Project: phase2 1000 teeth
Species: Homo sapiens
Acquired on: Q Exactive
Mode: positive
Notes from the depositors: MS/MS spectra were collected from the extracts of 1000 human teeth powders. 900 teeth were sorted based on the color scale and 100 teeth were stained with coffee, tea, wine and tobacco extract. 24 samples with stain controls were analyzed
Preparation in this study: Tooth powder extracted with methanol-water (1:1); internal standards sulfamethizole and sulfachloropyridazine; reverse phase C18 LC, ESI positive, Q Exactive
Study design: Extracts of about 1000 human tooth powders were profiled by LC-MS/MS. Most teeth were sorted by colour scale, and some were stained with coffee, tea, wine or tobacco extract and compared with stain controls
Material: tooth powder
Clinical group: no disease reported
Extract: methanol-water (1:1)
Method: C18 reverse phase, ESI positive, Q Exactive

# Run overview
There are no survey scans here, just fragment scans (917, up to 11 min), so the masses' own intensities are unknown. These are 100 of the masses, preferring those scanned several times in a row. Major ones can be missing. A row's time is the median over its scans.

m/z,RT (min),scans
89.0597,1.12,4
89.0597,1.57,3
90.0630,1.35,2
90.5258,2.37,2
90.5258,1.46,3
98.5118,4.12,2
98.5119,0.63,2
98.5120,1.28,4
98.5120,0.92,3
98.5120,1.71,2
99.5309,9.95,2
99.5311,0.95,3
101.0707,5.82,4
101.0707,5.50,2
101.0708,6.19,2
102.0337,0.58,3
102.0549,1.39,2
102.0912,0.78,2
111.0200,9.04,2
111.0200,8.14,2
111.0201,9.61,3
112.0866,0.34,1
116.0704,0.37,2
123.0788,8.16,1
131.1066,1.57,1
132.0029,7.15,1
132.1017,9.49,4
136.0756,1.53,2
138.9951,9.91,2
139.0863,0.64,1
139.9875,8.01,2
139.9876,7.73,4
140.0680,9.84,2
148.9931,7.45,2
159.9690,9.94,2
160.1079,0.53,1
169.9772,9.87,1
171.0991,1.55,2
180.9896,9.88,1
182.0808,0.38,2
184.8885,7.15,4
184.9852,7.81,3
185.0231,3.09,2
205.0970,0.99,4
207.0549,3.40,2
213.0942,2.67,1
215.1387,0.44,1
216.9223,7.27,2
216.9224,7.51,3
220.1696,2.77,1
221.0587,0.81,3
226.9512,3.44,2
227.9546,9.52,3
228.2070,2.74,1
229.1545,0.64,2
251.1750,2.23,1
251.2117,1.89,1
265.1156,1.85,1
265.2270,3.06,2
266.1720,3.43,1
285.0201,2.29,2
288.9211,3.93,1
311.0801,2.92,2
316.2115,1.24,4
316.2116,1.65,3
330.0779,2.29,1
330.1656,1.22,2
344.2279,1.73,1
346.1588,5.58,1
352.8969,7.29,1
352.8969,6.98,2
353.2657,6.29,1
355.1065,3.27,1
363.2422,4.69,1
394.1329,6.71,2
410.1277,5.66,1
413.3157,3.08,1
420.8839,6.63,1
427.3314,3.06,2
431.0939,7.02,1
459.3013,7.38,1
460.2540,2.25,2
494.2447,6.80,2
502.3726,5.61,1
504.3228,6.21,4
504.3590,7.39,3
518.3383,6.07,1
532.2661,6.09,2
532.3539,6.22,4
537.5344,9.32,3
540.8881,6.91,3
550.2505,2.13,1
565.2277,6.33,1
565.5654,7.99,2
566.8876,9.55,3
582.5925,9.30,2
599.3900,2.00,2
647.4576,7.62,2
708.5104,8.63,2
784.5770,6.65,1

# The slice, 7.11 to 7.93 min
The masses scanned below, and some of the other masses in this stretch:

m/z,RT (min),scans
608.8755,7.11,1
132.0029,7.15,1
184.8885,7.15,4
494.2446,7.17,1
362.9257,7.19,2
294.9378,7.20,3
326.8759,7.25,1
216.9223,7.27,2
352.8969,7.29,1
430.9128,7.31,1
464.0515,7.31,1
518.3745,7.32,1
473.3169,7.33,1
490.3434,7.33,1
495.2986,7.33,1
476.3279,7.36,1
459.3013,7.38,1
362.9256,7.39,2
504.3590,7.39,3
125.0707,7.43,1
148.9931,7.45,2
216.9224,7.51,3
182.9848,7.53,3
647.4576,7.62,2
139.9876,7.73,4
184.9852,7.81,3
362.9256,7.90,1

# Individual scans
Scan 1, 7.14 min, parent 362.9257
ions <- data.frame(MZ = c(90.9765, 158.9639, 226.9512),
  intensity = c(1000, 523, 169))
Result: Likely salt cluster ion.

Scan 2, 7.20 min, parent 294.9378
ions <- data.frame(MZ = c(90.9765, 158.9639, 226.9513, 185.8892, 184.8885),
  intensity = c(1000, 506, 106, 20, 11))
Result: Likely salt cluster ion.

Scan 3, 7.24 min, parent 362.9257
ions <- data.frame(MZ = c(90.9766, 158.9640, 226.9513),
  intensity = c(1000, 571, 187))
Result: Likely salt cluster ion.

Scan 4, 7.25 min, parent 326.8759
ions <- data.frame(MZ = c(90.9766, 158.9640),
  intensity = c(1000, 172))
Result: Reads as salt cluster ion (C2H6O6Cl2Na4K+).

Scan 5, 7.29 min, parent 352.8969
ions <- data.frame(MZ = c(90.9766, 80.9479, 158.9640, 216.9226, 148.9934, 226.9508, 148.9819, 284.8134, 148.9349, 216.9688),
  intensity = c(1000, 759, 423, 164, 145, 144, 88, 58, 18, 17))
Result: Likely inorganic or metal-containing ion.

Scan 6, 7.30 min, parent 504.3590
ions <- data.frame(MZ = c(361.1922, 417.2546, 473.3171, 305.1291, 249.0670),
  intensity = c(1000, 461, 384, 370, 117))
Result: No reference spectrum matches. Ranked ion formulas (unconfirmed): C30H51NO3P+ 0.27. Neutral losses: CH5N to 473.3171.

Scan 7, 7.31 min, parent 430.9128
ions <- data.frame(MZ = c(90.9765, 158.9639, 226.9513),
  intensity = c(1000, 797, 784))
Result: Likely salt cluster ion.

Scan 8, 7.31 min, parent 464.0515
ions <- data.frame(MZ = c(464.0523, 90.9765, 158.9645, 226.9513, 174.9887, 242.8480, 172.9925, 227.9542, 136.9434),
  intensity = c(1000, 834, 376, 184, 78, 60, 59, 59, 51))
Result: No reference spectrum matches. Ranked ion formulas (unconfirmed): C15H19N3O10PS+ 0.16.

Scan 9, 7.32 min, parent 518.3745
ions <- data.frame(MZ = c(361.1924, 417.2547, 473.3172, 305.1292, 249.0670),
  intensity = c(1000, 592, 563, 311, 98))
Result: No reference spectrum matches. Ranked ion formulas (unconfirmed): C31H53NO3P+ 0.27. Neutral losses: C2H7N to 473.3172.

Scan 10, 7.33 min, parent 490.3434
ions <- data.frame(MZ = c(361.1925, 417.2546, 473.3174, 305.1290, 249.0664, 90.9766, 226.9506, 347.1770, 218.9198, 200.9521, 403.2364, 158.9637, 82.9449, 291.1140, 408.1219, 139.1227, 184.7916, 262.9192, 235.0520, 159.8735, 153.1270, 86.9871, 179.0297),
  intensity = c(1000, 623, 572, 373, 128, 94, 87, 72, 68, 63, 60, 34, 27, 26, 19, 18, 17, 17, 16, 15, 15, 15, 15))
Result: Ion formula probably C29H49NO3P+. Class: Benzene and substituted derivatives.
Peaks: 249.0664 C13H14O3P+; 305.1290 C17H22O3P+; 347.1770 C20H28O3P+; 361.1925 C21H30O3P+; 417.2546 C25H38O3P+ (loss of C4H11N); 473.3174 C29H46O3P+ (loss of NH3)

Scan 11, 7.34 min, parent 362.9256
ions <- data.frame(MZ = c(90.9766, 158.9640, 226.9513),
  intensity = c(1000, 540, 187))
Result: Likely salt cluster ion.

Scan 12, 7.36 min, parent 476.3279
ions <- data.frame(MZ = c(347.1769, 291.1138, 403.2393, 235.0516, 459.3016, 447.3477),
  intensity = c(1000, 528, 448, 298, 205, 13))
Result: [M+NH4]+ of C28H43O3P; best candidate, uncertain: bis(2,4-ditert-butylphenyl) hydrogen phosphite, CC(C)(C)c1ccc(OP(O)Oc2ccc(C(C)(C)C)cc2C(C)(C)C)c(C(C)(C)C)c1. Class: Benzene and substituted derivatives.
Ranked candidates for C28H43O3P [M+NH4]+: 0.57 bis(2,4-ditert-butylphenyl) hydrogen phosphite, CC(C)(C)c1ccc(OP(O)Oc2ccc(C(C)(C)C)cc2C(C)(C)C)c(C(C)(C)C)c1; 0.43 other
Peaks: 235.0516 C12H12O3P+; 291.1138 C16H20O3P+; 347.1769 C20H28O3P+; 403.2393 C24H36O3P+ (loss of C4H11N); 459.3016 C28H44O3P+ (loss of NH3)

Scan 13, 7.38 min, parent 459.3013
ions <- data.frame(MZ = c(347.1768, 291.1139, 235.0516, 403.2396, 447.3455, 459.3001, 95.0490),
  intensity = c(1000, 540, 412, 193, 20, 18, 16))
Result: Appears at about the same time as scan 12, and together they fit one molecule, C28H43O3P, as [M+NH4]+ there and [M+H]+ here. That would make the ion C28H44O3P+.
Ranked candidates for C28H43O3P [M+H]+: 0.49 bis(2,4-ditert-butylphenyl) hydrogen phosphite, CC(C)(C)c1ccc(OP(O)Oc2ccc(C(C)(C)C)cc2C(C)(C)C)c(C(C)(C)C)c1; 0.03 bis(3,5-ditert-butylphenyl) hydrogen phosphite, CC(C)(C)c1cc(OP(O)Oc2cc(C(C)(C)C)cc(C(C)(C)C)c2)cc(C(C)(C)C)c1; 0.03 bis(3,4-ditert-butylphenyl) hydrogen phosphite, CC(C)(C)c1ccc(OP(O)Oc2ccc(C(C)(C)C)c(C(C)(C)C)c2)cc1C(C)(C)C; 0.45 other
Peaks: 235.0516 C12H12O3P+; 291.1139 C16H20O3P+; 347.1768 C20H28O3P+; 403.2396 C24H36O3P+ (loss of C4H8); 459.3001 C28H44O3P+ (precursor)

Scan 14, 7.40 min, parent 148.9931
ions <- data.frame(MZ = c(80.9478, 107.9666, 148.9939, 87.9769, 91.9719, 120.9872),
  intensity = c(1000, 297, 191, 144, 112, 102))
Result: Likely inorganic or metal-containing ion.

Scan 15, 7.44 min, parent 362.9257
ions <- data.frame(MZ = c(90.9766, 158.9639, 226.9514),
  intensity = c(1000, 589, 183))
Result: Likely salt cluster ion.

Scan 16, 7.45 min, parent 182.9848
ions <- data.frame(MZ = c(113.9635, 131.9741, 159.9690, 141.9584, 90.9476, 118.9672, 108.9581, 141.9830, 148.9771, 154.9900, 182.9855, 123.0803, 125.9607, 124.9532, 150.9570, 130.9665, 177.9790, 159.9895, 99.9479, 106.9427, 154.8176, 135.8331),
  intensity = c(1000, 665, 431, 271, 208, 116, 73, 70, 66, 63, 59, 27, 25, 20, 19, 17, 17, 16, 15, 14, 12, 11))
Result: Likely inorganic or metal-containing ion.

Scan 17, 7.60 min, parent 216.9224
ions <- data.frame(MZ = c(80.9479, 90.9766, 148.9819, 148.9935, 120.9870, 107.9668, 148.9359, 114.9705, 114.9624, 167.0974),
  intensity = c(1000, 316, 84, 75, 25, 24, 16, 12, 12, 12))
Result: Reads as salt cluster ion (C2H2O4ClNa4+).

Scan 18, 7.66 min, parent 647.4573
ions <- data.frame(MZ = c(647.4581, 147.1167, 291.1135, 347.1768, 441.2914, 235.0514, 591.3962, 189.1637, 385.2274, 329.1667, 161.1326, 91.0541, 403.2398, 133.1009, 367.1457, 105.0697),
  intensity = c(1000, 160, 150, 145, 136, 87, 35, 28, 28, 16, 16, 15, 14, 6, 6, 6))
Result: [M+H]+ of C42H63O3P; best candidate, uncertain: Irgafos 168, CC(C)(C)c1ccc(OP(Oc2ccc(C(C)(C)C)cc2C(C)(C)C)Oc2ccc(C(C)(C)C)cc2C(C)(C)C)c(C(C)(C)C)c1. Class: Benzene and substituted derivatives.
Ranked candidates for C42H63O3P [M+H]+: 0.62 Irgafos 168, CC(C)(C)c1ccc(OP(Oc2ccc(C(C)(C)C)cc2C(C)(C)C)Oc2ccc(C(C)(C)C)cc2C(C)(C)C)c(C(C)(C)C)c1; 0.04 tris(3,5-ditert-butylphenyl) phosphite, CC(C)(C)c1cc(OP(Oc2cc(C(C)(C)C)cc(C(C)(C)C)c2)Oc2cc(C(C)(C)C)cc(C(C)(C)C)c2)cc(C(C)(C)C)c1; 0.34 other
Peaks: 91.0541 C7H7+; 147.1167 C11H15+; 161.1326 C12H17+; 189.1637 C14H21+; 235.0514 C12H12O3P+; 291.1135 C16H20O3P+; 347.1768 C20H28O3P+; 403.2398 C24H36O3P+; 591.3962 C38H56O3P+ (loss of C4H8); 647.4581 C42H64O3P+ (precursor)

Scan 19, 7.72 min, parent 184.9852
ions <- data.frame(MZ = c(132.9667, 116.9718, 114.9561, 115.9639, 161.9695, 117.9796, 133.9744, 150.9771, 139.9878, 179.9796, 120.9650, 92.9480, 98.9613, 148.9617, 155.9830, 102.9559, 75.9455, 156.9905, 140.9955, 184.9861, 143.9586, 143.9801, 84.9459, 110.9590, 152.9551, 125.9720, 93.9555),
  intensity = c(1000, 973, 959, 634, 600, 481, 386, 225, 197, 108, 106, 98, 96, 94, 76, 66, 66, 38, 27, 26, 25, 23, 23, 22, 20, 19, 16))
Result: Likely inorganic or metal-containing ion.

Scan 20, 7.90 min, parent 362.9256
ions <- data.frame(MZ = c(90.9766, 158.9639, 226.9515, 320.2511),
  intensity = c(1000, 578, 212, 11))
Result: Likely salt cluster ion.

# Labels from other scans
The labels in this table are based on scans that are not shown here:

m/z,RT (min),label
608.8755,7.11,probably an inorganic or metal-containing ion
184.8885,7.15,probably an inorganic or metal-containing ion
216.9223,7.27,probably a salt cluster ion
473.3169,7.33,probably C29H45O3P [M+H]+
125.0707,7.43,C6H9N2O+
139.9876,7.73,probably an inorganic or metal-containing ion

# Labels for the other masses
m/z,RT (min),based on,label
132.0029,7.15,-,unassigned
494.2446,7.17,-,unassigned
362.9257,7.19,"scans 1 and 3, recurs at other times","probably a salt cluster ion (perhaps background, or a peak's tail)"
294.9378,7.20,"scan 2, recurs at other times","probably a salt cluster ion (perhaps background, or a peak's tail)"
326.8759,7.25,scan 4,probably a salt cluster ion
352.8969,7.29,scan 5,probably an inorganic or metal-containing ion
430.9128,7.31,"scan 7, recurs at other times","probably a salt cluster ion (perhaps background, or a peak's tail)"
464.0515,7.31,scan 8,unassigned
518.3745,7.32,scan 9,unassigned
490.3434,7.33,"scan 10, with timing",probably [M+NH4]+ of the molecule that gives 473.3169 (C29H45O3P)
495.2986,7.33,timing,probably [M+Na]+ of the molecule that gives 473.3169 (C29H45O3P)
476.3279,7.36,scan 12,"tentatively bis(2,4-ditert-butylphenyl) hydrogen phosphite, C28H43O3P [M+NH4]+, usually a lab contaminant"
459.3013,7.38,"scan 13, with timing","probably [M+H]+ of the molecule that gives 476.3279 (C28H43O3P), usually a lab contaminant"
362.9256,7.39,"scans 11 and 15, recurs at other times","probably a salt cluster ion (perhaps background, or a peak's tail)"
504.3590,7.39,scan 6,unassigned
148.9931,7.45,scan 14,probably an inorganic or metal-containing ion
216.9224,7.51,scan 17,probably a salt cluster ion
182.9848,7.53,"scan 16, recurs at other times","probably an inorganic or metal-containing ion (perhaps background, or a peak's tail)"
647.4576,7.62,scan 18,"tentatively Irgafos 168, C42H63O3P [M+H]+, usually a lab contaminant"
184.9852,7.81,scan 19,probably an inorganic or metal-containing ion
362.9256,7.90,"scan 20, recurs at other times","probably a salt cluster ion (perhaps background, or a peak's tail)"

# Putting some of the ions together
- At 7.33 min, 3 masses probably come from one molecule, C29H45O3P: 473.3169 [M+H]+, 495.2986 [M+Na]+ and 490.3434 [M+NH4]+.
- At 7.36 min, 2 masses probably come from one molecule, tentatively bis(2,4-ditert-butylphenyl) hydrogen phosphite (C28H43O3P), usually a lab contaminant: 476.3279 [M+NH4]+ and 459.3013 [M+H]+.